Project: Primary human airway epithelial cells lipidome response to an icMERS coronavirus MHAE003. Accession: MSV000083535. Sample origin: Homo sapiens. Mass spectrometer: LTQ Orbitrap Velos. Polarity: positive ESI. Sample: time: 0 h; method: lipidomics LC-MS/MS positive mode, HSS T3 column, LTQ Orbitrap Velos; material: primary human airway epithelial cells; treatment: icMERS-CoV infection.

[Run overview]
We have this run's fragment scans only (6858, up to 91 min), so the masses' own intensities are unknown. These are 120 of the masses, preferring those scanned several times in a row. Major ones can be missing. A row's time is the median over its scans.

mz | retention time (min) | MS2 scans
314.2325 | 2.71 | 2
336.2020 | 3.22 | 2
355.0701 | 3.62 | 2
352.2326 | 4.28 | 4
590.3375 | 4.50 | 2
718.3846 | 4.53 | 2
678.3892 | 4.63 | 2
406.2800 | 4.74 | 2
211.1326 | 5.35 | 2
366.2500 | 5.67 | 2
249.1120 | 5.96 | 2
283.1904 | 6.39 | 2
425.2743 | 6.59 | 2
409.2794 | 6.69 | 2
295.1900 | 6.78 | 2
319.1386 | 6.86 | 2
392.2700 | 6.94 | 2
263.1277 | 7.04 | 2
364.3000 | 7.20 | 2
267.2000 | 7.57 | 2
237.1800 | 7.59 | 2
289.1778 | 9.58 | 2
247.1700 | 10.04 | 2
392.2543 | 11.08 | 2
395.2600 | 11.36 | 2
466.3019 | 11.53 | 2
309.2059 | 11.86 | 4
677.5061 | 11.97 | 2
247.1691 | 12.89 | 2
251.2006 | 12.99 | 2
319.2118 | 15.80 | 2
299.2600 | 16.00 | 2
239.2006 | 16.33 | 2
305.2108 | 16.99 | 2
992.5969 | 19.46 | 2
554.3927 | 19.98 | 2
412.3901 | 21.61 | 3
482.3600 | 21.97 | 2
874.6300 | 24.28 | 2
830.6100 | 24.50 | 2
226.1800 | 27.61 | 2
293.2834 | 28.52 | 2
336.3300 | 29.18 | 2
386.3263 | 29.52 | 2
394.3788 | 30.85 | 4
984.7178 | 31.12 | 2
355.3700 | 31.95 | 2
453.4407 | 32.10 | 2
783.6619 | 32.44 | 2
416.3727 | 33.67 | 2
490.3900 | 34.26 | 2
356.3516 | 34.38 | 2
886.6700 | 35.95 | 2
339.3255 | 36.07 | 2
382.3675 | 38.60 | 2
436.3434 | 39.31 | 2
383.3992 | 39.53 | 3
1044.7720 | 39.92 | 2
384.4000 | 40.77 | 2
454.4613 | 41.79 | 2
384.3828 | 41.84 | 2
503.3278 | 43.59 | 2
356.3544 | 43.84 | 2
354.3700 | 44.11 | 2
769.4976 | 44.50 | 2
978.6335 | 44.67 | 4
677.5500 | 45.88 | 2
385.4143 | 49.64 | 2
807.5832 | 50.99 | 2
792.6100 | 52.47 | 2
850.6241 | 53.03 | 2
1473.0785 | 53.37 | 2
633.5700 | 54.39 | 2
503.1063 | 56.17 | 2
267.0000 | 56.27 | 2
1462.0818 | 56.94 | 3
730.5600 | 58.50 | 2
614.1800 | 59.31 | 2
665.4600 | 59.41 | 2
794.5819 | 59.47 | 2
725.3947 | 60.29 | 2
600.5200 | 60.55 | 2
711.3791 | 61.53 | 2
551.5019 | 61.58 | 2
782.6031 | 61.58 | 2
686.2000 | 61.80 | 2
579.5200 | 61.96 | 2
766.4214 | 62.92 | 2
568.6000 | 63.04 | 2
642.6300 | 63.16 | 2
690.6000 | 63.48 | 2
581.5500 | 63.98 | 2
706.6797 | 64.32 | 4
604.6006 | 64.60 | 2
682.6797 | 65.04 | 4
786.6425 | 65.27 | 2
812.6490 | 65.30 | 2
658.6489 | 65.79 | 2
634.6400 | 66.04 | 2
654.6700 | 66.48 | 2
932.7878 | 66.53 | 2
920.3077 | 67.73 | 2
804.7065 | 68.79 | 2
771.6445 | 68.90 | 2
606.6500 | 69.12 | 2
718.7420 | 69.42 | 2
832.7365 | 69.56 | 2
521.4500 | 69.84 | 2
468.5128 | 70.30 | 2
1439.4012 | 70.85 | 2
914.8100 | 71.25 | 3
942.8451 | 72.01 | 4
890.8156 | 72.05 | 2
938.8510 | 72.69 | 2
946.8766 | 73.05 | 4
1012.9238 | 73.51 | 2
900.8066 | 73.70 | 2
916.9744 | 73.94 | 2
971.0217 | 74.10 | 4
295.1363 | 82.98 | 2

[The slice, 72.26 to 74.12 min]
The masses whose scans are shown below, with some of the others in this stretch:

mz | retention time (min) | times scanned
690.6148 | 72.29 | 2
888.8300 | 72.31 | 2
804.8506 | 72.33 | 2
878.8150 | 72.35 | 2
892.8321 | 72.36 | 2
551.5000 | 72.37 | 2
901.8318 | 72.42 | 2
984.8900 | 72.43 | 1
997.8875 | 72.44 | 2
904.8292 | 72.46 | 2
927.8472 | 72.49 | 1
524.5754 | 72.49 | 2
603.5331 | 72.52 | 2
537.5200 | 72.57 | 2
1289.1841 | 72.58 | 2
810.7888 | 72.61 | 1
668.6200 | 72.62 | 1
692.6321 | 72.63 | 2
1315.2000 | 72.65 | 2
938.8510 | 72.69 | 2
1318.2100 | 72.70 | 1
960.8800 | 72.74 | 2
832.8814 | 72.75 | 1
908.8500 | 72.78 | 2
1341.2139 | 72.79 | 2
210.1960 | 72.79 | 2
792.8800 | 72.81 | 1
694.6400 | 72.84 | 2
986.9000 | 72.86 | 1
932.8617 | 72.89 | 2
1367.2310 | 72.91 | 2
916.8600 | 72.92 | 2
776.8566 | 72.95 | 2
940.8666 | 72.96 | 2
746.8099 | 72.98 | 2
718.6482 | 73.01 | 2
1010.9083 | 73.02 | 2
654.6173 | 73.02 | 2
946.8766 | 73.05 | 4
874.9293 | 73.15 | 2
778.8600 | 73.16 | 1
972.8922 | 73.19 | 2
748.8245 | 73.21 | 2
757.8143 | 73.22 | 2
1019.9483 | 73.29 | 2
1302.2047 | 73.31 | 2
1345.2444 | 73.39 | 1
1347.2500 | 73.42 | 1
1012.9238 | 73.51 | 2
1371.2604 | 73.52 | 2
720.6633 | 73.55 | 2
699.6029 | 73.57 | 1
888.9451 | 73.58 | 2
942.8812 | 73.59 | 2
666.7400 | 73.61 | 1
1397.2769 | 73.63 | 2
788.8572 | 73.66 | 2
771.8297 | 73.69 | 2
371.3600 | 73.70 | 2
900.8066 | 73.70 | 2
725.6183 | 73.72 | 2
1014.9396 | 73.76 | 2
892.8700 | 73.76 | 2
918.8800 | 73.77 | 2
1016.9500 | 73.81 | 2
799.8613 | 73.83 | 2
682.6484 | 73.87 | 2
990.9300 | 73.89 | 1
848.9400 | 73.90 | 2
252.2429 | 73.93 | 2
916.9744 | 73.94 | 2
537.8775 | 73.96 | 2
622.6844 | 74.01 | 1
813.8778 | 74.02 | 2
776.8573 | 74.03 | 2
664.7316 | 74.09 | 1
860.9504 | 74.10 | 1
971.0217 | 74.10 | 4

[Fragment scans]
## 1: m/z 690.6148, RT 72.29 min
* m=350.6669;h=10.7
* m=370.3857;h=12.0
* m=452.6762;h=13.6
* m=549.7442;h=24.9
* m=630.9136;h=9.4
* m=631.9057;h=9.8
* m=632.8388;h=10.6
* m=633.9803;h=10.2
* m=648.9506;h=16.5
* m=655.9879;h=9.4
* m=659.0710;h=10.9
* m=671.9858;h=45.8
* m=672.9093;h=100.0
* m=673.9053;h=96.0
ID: Reads as inorganic or metal-containing ion. Estimated probability 0.65.

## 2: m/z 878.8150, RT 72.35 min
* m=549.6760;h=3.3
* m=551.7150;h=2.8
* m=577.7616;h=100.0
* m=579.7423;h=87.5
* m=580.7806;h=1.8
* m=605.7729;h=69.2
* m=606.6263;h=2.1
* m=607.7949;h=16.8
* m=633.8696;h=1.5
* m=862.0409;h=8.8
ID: Ion formula probably C55H108NO6+.

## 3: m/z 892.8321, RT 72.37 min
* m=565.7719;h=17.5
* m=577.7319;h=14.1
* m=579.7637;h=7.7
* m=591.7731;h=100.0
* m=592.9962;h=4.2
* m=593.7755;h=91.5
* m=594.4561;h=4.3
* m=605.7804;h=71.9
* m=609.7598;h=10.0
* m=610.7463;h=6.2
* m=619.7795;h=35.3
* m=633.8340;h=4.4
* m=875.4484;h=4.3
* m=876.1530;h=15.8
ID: Composition C56H110NO6+; not identified further. This scan alone may not settle the call.

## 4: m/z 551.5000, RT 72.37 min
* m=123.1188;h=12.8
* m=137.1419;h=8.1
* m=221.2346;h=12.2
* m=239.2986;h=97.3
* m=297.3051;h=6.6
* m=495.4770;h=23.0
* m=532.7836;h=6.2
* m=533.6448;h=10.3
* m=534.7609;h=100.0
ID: Composition C35H67O4+; not identified further. This scan alone may not settle the call.

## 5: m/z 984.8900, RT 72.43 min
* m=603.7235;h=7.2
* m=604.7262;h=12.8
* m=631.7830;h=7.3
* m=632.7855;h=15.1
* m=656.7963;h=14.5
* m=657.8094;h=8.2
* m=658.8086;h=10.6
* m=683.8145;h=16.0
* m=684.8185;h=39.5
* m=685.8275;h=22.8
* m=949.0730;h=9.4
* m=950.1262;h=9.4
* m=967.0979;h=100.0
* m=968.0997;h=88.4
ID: Ion formula probably C63H118NO6+. Much of the strong signal is not assigned to this ion.

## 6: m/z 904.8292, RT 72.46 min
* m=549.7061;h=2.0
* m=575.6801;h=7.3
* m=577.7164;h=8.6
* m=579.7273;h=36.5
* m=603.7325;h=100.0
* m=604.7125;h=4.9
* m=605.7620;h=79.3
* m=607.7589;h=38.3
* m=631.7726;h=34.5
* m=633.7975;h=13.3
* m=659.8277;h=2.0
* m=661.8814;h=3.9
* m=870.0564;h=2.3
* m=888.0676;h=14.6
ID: Composition C57H110NO6+; not identified further. This scan alone may not settle the call.

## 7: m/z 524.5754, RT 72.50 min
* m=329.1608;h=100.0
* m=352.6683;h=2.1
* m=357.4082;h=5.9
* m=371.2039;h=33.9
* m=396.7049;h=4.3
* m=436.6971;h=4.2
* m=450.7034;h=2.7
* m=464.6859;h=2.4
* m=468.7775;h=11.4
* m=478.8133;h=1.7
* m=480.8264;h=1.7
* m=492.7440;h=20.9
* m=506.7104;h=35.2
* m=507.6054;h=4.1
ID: Composition C35H74NO+; not identified further. This scan alone may not settle the call.

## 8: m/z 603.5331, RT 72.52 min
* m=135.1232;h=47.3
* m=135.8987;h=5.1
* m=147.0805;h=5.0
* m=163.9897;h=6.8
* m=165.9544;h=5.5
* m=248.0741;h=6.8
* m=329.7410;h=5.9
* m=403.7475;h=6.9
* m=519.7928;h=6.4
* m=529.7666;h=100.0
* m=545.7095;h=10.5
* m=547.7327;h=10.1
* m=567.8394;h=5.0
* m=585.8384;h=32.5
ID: Composition C39H71O4+; not identified further. This scan alone may not settle the call.

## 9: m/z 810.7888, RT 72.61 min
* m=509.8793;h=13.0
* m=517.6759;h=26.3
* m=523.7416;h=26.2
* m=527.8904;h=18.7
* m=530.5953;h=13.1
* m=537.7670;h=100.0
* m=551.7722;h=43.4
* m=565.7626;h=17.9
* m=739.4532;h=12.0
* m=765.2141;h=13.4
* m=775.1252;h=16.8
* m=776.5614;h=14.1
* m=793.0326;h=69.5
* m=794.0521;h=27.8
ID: Ion formula probably C51H104NO5+. This scan alone may not settle the call.

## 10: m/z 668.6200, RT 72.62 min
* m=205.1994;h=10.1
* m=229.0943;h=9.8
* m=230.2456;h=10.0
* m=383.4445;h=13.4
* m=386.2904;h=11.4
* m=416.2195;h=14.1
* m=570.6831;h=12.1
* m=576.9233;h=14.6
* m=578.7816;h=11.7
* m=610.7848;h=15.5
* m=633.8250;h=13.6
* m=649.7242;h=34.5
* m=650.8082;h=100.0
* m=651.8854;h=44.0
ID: Ion formula probably C41H82NO5+. This scan alone may not settle the call.

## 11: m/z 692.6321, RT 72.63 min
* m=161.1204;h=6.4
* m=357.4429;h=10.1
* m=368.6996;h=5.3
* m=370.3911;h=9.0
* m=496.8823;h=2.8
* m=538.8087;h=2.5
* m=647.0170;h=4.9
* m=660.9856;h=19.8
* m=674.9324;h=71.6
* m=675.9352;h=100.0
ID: Composition C47H82NO2+; not identified further. This scan alone may not settle the call.

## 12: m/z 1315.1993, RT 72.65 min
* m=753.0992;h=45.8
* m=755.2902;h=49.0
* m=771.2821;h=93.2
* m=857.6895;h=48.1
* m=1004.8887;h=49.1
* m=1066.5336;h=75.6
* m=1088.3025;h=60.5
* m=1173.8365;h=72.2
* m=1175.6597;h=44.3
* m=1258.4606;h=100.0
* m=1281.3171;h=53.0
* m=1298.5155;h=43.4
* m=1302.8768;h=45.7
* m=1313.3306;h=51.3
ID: Ion formula probably C90H156NO4+. This ion alone may not settle the call. Much of the strong signal is not assigned to this ion.

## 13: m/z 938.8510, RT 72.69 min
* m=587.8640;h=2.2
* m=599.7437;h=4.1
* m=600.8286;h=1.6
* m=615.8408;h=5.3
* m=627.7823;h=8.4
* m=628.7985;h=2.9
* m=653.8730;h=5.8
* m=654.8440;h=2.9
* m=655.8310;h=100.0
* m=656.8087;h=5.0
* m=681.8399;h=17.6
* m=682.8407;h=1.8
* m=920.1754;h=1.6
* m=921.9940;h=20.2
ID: Ion formula probably C61H112NO5+. This scan alone may not settle the call.

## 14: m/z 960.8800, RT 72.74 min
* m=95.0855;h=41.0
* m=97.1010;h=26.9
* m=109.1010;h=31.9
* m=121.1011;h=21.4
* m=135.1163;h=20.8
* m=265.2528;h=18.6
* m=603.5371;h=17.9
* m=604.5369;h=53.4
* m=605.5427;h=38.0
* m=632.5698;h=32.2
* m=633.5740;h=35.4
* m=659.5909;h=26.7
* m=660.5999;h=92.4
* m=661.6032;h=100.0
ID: Ion formula probably C61H116NO6+. What was isolated is the M+2 isotope of that ion. Estimated probability 0.58.

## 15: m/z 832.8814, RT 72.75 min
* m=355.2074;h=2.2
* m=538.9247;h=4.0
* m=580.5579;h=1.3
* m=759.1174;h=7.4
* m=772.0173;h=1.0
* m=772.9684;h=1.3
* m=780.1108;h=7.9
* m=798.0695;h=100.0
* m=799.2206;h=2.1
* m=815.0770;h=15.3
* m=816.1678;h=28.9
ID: Ion formula probably C56H114NO2+. This scan alone may not settle the call. Much of the strong signal is not assigned to this ion.

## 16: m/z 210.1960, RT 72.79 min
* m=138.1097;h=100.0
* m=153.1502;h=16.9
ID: Composition C12H24N3+; not identified further. This scan alone may not settle the call. Much of the strong signal is not assigned to this ion.

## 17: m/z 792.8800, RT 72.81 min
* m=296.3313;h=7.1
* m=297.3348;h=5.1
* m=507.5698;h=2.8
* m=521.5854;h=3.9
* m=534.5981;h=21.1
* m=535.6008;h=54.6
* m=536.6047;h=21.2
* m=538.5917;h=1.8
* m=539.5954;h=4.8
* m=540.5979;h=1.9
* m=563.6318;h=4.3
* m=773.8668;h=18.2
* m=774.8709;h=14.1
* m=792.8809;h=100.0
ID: Ion formula probably C54H112NO+. What was isolated is the M+2 isotope of that ion.

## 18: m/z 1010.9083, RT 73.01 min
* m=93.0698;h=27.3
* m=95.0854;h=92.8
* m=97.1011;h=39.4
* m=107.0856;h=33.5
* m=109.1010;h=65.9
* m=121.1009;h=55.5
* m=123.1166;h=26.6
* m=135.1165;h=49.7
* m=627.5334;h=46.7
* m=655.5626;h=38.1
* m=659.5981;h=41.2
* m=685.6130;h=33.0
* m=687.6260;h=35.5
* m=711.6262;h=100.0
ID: [M+NH4]+ of TG 62:5, C65H116O6 (rule-based lipid annotation).
Fragment ions: 711.6262: C47H83O4+; 687.6260: C45H83O4+; 685.6130: C45H81O4+; 659.5981: C43H79O4+; 655.5626: C43H75O4+; 627.5334: C41H71O4+; 135.1165: C10H15+; 123.1166: C9H15+; 121.1009: C9H13+; 109.1010: C8H13+; 107.0856: C8H11+; 97.1011: C7H13+; 95.0854: C7H11+; 93.0698: C7H9+

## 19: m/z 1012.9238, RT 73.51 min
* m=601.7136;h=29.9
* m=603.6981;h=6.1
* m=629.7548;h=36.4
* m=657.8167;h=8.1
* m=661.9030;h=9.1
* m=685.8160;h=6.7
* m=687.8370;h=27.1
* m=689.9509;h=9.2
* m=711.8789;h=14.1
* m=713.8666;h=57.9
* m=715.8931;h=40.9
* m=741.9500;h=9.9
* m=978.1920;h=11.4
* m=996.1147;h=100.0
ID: Ion formula probably C65H122NO6+.

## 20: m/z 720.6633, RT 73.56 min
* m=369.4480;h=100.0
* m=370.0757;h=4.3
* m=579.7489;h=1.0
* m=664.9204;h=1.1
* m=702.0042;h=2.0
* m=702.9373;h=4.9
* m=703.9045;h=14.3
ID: Ion formula probably C49H86NO2+. This scan alone may not settle the call. Much of the strong signal is not assigned to this ion.

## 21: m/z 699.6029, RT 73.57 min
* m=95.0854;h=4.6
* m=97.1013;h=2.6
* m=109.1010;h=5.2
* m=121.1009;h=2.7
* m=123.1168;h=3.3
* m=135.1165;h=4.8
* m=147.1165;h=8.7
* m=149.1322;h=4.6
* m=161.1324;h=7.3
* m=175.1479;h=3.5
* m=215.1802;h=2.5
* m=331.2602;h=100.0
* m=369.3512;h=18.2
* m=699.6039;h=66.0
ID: Likely the lipid CE 20:2 (C47H80O2, [M+Na]+). Estimated probability 0.71.
Fragment ions: 699.6039: C47H80NaO2+ precursor; 369.3512: C27H45+; 331.2602: C20H36NaO2+; 161.1324: C12H17+; 149.1322: C11H17+; 147.1165: C11H15+; 135.1165: C10H15+; 109.1010: C8H13+; 95.0854: C7H11+

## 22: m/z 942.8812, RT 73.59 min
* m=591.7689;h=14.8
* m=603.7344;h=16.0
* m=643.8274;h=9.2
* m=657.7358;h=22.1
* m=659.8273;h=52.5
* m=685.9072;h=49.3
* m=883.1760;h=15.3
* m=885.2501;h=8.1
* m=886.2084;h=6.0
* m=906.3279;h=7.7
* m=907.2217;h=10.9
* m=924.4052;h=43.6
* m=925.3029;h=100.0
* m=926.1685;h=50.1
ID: Ion formula probably C61H116NO5+. This scan alone may not settle the call. Much of the strong signal is not assigned to this ion.

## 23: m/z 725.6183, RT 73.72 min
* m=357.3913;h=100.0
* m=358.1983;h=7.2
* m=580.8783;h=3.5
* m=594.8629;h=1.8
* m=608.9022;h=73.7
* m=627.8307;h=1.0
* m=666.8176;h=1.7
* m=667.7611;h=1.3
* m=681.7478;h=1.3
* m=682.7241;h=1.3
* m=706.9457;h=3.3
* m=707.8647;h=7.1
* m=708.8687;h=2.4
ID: Composition C49H82NaO2+; not identified further. This scan alone may not settle the call. Much of the strong signal is not assigned to this ion.

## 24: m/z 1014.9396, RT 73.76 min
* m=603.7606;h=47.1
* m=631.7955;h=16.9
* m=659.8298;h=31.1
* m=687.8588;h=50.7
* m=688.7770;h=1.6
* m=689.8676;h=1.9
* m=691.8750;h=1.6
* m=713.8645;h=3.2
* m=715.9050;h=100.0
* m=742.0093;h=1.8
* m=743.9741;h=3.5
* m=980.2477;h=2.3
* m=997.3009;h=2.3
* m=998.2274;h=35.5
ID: Composition C65H124NO6+; not identified further. This scan alone may not settle the call.

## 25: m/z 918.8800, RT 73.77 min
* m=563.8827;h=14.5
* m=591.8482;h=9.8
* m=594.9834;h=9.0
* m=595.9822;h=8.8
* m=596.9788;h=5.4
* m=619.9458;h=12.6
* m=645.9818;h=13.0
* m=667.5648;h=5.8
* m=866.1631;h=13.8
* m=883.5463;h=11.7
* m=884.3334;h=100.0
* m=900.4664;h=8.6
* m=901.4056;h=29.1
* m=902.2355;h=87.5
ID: Ion formula probably C59H116NO5+. This scan alone may not settle the call. Much of the strong signal is not assigned to this ion.

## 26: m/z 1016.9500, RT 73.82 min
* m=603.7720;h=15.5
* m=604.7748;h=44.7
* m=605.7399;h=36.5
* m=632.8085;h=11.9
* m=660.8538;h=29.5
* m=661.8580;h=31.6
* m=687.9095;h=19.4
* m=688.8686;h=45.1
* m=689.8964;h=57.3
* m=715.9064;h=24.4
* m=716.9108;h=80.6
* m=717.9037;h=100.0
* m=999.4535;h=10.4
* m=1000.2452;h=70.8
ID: Ion formula probably C65H124NO6+. What was isolated is the M+2 isotope of that ion.

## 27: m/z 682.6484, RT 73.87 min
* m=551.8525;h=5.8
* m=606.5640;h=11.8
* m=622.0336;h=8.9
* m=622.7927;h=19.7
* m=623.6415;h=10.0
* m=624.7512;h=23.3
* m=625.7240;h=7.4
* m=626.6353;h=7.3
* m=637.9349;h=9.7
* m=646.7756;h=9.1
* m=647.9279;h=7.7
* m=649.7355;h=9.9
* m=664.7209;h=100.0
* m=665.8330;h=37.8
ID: Reads as inorganic or metal-containing ion. Estimated probability 0.65.

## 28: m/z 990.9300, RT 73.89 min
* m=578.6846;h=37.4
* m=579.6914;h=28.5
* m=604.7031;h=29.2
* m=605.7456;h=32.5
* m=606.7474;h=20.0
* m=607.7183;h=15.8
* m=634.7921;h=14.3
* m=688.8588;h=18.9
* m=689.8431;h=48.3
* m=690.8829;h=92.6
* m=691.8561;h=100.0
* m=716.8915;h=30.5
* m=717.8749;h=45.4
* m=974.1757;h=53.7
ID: Ion formula probably C63H122NO6+. What was isolated is the M+2 isotope of that ion.

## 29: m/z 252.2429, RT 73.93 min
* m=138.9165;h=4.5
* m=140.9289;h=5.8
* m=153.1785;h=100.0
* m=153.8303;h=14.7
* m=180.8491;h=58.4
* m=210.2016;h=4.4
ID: Composition C15H30N3+; not identified further. This scan alone may not settle the call. Much of the strong signal is not assigned to this ion.

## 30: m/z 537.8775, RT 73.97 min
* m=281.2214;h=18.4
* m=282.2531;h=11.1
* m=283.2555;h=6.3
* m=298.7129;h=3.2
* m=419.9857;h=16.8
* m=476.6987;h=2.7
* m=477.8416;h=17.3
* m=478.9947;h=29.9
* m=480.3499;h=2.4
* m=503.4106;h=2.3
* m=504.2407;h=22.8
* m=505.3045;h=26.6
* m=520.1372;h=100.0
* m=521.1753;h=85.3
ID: Reads as inorganic or metal-containing ion. This scan alone may not settle the call. Estimated probability 0.78.

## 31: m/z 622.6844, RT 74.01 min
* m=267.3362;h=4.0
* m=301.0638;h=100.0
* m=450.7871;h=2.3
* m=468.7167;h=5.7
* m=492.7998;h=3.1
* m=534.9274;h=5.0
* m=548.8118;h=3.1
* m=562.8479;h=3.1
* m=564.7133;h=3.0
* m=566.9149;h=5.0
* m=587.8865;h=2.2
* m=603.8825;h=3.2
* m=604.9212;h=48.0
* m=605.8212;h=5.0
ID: Ion formula probably C42H88NO+.

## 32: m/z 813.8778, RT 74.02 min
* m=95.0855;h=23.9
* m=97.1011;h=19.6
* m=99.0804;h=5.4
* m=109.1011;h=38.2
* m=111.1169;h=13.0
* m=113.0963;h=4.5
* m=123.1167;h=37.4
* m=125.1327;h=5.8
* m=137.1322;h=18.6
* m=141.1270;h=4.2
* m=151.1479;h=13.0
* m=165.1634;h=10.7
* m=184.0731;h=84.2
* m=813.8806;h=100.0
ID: Small ions: 165.1634 C12H21+, 151.1479 C11H19+, 137.1322 C10H17+, 125.1327 C9H17+, 123.1167 C9H15+, 113.0963 C7H13O+, 111.1169 C8H15+, 109.1011 C8H13+, 97.1011 C7H13+, 95.0855 C7H11+.

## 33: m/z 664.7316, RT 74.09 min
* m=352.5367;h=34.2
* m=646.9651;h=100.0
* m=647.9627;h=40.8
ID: Reads as inorganic or metal-containing ion. This scan alone may not settle the call. Estimated probability 0.78.

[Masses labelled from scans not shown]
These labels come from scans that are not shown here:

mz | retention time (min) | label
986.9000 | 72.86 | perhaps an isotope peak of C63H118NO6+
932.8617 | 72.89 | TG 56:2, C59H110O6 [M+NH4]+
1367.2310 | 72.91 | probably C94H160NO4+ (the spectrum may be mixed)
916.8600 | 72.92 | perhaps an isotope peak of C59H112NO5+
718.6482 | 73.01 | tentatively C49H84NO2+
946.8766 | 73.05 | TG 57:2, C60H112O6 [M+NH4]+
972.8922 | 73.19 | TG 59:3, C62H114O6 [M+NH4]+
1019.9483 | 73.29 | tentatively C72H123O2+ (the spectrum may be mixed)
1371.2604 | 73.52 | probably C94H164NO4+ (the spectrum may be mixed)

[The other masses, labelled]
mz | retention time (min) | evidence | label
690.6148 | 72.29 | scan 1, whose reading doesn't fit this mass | unknown
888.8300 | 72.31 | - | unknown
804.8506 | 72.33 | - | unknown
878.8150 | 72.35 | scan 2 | tentatively C55H108NO6+
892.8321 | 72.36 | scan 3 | probably C56H110NO6+
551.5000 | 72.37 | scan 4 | probably C35H67O4+
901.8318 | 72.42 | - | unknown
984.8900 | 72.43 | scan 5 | tentatively C63H118NO6+ (the spectrum may be mixed)
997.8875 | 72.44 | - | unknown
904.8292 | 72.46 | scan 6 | probably C57H110NO6+
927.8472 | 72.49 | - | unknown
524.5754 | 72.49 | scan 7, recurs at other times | probably C35H74NO+ (perhaps background, or a peak's tail)
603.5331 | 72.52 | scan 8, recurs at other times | probably C39H71O4+ (perhaps background, or a peak's tail)
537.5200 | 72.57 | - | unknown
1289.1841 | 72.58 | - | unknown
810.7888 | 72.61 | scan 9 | tentatively C51H104NO5+
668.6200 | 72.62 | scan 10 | tentatively C41H82NO5+
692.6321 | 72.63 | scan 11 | probably C47H82NO2+
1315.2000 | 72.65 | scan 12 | tentatively C90H156NO4+ (the spectrum may be mixed)
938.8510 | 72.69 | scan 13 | tentatively C61H112NO5+
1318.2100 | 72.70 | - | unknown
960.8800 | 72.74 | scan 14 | perhaps an isotope peak of C61H116NO6+
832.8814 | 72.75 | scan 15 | tentatively C56H114NO2+ (the spectrum may be mixed)
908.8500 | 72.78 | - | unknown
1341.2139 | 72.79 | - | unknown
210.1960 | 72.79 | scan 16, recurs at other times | probably C12H24N3+ (the spectrum may be mixed) (perhaps background, or a peak's tail)
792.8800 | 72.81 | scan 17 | perhaps an isotope peak of C54H112NO+
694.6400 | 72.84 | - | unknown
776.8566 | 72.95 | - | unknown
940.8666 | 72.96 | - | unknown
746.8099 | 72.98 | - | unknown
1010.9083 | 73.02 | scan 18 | TG 62:5, C65H116O6 [M+NH4]+
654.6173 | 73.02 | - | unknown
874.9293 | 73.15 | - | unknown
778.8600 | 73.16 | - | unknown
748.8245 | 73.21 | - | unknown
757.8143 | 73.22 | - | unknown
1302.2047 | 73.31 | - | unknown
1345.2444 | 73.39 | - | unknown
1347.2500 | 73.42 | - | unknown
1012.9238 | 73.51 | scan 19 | tentatively C65H122NO6+
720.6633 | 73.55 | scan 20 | tentatively C49H86NO2+ (the spectrum may be mixed)
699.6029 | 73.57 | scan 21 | likely CE 20:2, C47H80O2 [M+Na]+
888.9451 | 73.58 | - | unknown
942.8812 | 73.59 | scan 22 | tentatively C61H116NO5+ (the spectrum may be mixed)
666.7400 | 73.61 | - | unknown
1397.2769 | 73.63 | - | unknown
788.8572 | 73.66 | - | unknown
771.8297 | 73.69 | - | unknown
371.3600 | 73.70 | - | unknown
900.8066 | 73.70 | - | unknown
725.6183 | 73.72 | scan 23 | probably C49H82NaO2+ (the spectrum may be mixed)
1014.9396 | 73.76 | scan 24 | probably C65H124NO6+
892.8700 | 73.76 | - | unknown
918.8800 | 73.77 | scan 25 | tentatively C59H116NO5+ (the spectrum may be mixed)
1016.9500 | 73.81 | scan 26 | perhaps an isotope peak of C65H124NO6+
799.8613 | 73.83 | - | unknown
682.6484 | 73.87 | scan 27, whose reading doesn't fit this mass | unknown
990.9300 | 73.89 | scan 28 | perhaps an isotope peak of C63H122NO6+
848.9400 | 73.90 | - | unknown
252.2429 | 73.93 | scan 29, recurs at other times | probably C15H30N3+ (the spectrum may be mixed) (perhaps background, or a peak's tail)
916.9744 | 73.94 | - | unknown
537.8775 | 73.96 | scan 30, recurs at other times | probably an inorganic or metal-containing ion (perhaps background, or a peak's tail)
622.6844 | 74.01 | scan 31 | tentatively C42H88NO+
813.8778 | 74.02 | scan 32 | unknown
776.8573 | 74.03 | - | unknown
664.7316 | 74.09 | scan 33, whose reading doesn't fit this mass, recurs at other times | unknown (perhaps background, or a peak's tail)
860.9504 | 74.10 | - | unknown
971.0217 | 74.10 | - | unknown